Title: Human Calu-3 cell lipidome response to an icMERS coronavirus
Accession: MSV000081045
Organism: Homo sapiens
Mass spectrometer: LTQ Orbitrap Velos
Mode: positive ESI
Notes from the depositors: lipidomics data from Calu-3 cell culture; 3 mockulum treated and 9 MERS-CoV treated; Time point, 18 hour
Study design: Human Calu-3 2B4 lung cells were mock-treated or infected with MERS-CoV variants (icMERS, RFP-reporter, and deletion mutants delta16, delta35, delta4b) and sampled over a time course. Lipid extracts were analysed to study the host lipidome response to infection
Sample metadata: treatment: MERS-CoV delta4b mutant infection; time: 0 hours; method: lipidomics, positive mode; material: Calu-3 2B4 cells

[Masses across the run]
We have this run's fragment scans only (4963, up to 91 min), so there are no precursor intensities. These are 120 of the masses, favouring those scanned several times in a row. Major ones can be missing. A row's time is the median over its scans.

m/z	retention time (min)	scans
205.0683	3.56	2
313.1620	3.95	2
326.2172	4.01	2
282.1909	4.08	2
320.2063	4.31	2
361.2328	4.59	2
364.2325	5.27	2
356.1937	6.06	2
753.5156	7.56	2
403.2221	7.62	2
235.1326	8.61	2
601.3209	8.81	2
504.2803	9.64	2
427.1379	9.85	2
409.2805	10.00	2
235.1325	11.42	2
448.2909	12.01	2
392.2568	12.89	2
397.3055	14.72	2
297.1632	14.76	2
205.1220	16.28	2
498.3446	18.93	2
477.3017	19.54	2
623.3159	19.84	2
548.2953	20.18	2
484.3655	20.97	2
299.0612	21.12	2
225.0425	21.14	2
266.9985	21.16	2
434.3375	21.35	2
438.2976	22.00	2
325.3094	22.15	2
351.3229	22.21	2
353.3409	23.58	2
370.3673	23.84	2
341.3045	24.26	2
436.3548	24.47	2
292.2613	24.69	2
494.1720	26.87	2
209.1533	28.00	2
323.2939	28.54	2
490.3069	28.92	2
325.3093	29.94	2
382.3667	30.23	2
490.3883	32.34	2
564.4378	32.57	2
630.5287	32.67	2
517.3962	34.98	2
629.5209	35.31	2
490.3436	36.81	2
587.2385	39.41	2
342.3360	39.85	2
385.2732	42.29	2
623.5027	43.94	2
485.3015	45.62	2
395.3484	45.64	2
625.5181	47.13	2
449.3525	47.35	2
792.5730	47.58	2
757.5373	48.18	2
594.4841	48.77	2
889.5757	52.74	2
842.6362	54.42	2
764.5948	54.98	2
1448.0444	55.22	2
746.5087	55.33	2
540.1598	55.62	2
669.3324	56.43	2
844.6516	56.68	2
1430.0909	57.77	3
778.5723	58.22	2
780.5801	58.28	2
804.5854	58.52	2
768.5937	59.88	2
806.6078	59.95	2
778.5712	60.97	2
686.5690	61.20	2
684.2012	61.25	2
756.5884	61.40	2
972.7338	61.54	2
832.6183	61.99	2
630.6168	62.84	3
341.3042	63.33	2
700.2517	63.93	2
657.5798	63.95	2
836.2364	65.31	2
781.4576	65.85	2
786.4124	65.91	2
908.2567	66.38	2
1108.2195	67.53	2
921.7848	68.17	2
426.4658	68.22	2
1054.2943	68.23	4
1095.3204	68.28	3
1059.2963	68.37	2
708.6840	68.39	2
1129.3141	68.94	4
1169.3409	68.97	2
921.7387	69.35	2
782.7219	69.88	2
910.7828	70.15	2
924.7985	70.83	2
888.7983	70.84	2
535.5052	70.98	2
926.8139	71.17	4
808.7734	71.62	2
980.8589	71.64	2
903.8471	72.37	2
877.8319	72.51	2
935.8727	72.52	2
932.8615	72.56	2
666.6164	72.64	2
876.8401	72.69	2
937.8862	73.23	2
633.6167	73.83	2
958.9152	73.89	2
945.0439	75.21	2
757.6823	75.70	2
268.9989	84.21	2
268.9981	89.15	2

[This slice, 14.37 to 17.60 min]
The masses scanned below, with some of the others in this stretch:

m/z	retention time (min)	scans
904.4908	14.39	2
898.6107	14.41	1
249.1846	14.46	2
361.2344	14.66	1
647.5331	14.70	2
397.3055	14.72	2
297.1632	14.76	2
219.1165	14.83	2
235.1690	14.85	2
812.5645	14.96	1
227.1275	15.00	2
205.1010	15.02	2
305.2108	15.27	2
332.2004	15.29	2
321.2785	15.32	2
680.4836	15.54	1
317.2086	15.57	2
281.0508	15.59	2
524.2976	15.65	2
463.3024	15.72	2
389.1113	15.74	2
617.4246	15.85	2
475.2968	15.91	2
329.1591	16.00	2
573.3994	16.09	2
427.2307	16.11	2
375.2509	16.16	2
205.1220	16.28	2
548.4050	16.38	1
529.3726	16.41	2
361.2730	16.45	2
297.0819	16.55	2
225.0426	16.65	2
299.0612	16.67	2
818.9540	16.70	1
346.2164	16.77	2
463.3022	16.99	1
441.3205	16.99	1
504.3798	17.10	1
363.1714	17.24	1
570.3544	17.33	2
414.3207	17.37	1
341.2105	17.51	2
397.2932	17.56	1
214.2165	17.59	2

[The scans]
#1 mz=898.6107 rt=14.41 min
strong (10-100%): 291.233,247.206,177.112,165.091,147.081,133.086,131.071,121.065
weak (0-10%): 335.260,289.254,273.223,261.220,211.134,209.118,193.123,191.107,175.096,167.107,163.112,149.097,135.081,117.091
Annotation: Tentatively CCCCCCCCCc1ccc(OCCOCCOCCOCCOCCOCCOCCOCCOCCOCCOCCOCCOCCOCCOCCO)cc1 or a related isomer (C45H84O16, [M+NH4]+). (p = 0.52).
Structure candidates for C45H84O16 [M+NH4]+, most likely first:
  CCCCCCCCCc1ccc(OCCOCCOCCOCCOCCOCCOCCOCCOCCOCCOCCOCCOCCOCCOCCO)cc1 (0.25)
  CCCCCC(C)(CC)c1ccc(OCCOCCOCCOCCOCCOCCOCCOCCOCCOCCOCCOCCOCCOCCOCCO)cc1 (0.04)
  other (0.71)

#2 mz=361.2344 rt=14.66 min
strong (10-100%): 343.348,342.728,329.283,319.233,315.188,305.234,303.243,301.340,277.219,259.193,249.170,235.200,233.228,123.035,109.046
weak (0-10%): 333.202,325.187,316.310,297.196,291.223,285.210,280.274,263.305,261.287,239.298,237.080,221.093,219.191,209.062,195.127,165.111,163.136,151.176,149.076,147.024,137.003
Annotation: Composition C20H34NaO4+; not identified further. Another ion of the same compound would help confirm this.

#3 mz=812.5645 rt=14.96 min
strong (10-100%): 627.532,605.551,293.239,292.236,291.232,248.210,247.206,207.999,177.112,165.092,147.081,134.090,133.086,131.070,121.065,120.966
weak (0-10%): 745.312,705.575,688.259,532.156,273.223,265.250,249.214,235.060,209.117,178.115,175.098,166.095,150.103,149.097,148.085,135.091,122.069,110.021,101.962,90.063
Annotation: Tentative composition C41H80NO14+. The selected precursor is its M+2 isotope peak. (p = 0.63)

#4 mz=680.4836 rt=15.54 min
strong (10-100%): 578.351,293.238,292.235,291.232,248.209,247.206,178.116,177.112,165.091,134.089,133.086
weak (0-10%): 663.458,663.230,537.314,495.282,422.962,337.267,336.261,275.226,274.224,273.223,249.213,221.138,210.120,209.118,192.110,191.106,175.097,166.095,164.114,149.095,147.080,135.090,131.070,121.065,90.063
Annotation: Tentative composition C35H68NO11+. The selected precursor is its M+2 isotope peak. (p = 0.53)

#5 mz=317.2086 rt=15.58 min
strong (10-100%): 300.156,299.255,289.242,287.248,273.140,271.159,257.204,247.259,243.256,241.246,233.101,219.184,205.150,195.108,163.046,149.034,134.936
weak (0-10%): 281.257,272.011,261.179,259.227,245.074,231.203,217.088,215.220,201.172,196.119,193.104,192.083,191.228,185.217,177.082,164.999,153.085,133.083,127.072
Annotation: Tentative composition C18H30NaO3+. Another ion of the same compound would help confirm this. Some main peaks are unassigned, so the spectrum may be mixed.

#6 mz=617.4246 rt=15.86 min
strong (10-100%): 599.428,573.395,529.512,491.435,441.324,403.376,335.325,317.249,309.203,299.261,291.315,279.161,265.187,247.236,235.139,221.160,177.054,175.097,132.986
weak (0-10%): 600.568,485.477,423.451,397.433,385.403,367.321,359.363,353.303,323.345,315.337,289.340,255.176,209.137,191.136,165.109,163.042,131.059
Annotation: Composition C33H61O10+; not identified further. A better scan would help confirm this. Some main peaks are unassigned, so the spectrum may be mixed.

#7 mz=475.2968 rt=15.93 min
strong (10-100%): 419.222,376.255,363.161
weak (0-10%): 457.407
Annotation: Tentative composition C28H44O4P+. A better scan would help confirm this. Some main peaks are unassigned, so the spectrum may be mixed.

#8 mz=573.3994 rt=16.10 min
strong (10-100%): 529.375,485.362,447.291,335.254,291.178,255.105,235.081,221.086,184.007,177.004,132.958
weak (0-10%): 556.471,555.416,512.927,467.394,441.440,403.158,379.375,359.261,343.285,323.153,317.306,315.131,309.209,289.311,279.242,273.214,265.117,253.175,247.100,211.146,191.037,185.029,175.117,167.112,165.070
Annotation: Tentative composition C31H57O9+. A better scan would help confirm this.

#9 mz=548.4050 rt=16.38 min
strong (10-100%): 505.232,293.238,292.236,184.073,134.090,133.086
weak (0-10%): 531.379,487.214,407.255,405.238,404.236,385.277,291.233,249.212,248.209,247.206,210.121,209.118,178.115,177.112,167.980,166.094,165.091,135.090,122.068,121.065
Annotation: Low-mass fragments fit 133.086 C6H13O3+, 121.065 C8H9O+. Commonly read as 133.086 (polyethylene glycol unit), though other structures fit. No formula scored well. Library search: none.

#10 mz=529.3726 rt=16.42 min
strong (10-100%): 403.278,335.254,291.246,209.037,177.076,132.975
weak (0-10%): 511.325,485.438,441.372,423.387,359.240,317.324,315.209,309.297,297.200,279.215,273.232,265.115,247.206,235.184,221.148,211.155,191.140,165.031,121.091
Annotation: Composition C29H53O8+; not identified further. A better scan would help confirm this. Some main peaks are unassigned, so the spectrum may be mixed.

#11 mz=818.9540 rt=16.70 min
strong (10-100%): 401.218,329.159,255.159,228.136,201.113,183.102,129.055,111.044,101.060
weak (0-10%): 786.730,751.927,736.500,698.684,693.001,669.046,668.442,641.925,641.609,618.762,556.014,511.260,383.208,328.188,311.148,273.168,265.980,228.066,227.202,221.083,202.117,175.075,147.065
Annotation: Low-mass fragments fit 129.055 C6H9O3+, 111.044 C6H7O2+, 101.060 C5H9O2+. No formula scored well. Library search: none.

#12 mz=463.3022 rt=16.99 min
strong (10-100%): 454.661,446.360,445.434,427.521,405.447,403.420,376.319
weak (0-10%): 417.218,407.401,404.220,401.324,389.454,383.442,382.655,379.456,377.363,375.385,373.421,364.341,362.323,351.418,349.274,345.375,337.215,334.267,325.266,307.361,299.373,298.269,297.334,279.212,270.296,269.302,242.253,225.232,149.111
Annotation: Composition C25H44NaO6+; not identified further. Another ion of the same compound would help confirm this.

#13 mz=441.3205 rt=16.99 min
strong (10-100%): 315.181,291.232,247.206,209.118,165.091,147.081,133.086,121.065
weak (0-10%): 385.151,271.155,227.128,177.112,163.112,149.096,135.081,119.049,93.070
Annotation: Peaks explained: 247.206 C17H27O+, 165.091 C10H13O2+, 121.065 C8H9O+. Tentatively CCCCCCCCCc1ccc(OCCOCCOCCOCCOCCO)cc1 or a related isomer (C25H44O6, [M+H]+). (p = 0.52).
Structure candidates for C25H44O6 [M+H]+, most likely first:
  CCCCCCCCCc1ccc(OCCOCCOCCOCCOCCO)cc1 (0.21)
  CCCCCCC(C)(C)c1ccc(OCCOCCOCCOCCOCCO)cc1 (0.09)
  CCC(C)CCC(CC)c1ccc(OCCOCCOCCOCCOCCO)cc1 (0.04)
  other (0.66)

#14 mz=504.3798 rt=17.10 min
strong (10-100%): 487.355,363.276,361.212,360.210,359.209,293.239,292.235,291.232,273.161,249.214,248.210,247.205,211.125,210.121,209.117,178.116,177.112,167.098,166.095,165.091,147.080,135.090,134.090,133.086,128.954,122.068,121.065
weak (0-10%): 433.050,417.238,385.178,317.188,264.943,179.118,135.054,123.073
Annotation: Neutral losses: NH3 to 487.355. Low-mass fragments fit 133.086 C6H13O3+, 121.065 C8H9O+. Commonly read as 133.086 (polyethylene glycol unit), though other structures fit. No formula scored well. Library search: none.

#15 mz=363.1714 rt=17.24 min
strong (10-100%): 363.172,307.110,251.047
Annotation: Neutral losses: C4H8 to 307.110. Assigned product ions: 307.110 C16H20O4P+, 251.047 C12H12O4P+. Likely formula C20H27O4P ([M+H]+, ion C20H28O4P+). (p = 0.72). Class: Organic phosphoric acids and derivatives.
Structure candidates for C20H27O4P [M+H]+, most likely first:
  bis(4-tert-butylphenyl) hydrogen phosphate, CC(C)(C)c1ccc(OP(=O)(O)Oc2ccc(C(C)(C)C)cc2)cc1 (0.28)
  bis(2-tert-butylphenyl) hydrogen phosphate, CC(C)(C)c1ccccc1OP(=O)(O)Oc1ccccc1C(C)(C)C (0.08)
  other (0.64)

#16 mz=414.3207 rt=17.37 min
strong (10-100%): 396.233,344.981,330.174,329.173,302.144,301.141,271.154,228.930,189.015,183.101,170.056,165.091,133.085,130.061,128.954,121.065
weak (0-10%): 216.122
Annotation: Low-mass fragments fit 170.056 C6H8N3O3+, 121.065 C8H9O+. No formula scored well. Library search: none.

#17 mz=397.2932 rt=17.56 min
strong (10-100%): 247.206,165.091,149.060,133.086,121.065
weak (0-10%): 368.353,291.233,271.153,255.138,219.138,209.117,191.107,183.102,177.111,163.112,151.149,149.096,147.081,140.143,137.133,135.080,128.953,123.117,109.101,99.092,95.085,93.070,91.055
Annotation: Assigned product ions: 247.206 C17H27O+, 165.091 C10H13O2+, 121.065 C8H9O+. Tentatively nonoxynol 4, CCCCCCCCCc1ccc(OCCOCCOCCOCCO)cc1 or a related isomer (C23H40O5, [M+H]+). (p = 0.51).
Structure candidates for C23H40O5 [M+H]+, most likely first:
  nonoxynol 4, CCCCCCCCCc1ccc(OCCOCCOCCOCCO)cc1 (0.08)
  CCCCCCC(C)(C)c1ccc(OCCOCCOCCOCCO)cc1 (0.06)
  other (0.86)

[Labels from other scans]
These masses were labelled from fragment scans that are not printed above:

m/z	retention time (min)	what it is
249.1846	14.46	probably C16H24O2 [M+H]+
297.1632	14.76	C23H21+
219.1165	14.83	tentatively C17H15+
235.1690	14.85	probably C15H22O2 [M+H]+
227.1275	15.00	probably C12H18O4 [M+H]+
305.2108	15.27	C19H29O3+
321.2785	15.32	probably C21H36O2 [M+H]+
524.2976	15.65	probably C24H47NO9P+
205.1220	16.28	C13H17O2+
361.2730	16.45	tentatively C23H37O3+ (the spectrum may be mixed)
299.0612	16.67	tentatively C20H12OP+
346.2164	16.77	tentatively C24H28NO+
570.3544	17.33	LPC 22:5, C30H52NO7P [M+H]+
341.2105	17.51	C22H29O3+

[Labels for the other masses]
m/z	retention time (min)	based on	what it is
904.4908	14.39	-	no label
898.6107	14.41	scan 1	tentatively CCCCCCCCCc1ccc(OCCOCCOCCOCCOCCOCCOCCOCCOCCOCCOCCOCCOCCOCCOCCO)cc1 or an isomer, C45H84O16 [M+NH4]+, usually a lab contaminant
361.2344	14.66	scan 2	probably C20H34NaO4+
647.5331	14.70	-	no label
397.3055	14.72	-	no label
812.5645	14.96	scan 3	perhaps an isotope peak of C41H80NO14+
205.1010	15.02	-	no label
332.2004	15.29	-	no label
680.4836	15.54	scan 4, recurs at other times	perhaps an isotope peak of C35H68NO11+ (perhaps background, or a peak's tail)
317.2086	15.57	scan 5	tentatively C18H30NaO3+ (the spectrum may be mixed)
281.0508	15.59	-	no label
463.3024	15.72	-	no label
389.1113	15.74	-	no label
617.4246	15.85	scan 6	probably C33H61O10+ (the spectrum may be mixed)
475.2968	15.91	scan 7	tentatively C28H44O4P+ (the spectrum may be mixed)
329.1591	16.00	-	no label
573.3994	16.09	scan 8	tentatively C31H57O9+
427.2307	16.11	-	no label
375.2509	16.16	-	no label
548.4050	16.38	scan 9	no label
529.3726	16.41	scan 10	probably C29H53O8+ (the spectrum may be mixed)
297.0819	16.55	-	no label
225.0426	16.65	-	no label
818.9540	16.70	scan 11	no label
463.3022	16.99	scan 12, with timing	probably [M+Na]+ of the molecule that gives 441.3205 (tentatively CCCCCCCCCc1ccc(OCCOCCOCCOCCOCCO)cc1 or an isomer), usually a lab contaminant
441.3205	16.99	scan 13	tentatively CCCCCCCCCc1ccc(OCCOCCOCCOCCOCCO)cc1 or an isomer, C25H44O6 [M+H]+, usually a lab contaminant
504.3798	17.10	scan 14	no label
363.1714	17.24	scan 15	probably C20H27O4P [M+H]+
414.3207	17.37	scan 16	no label
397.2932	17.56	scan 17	tentatively nonoxynol 4 or an isomer, C23H40O5 [M+H]+, usually a lab contaminant
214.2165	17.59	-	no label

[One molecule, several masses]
- At 16.99 min, 2 masses probably come from one molecule, tentatively CCCCCCCCCc1ccc(OCCOCCOCCOCCOCCO)cc1 or an isomer (C25H44O6), usually a lab contaminant: 441.3205 [M+H]+ and 463.3022 [M+Na]+.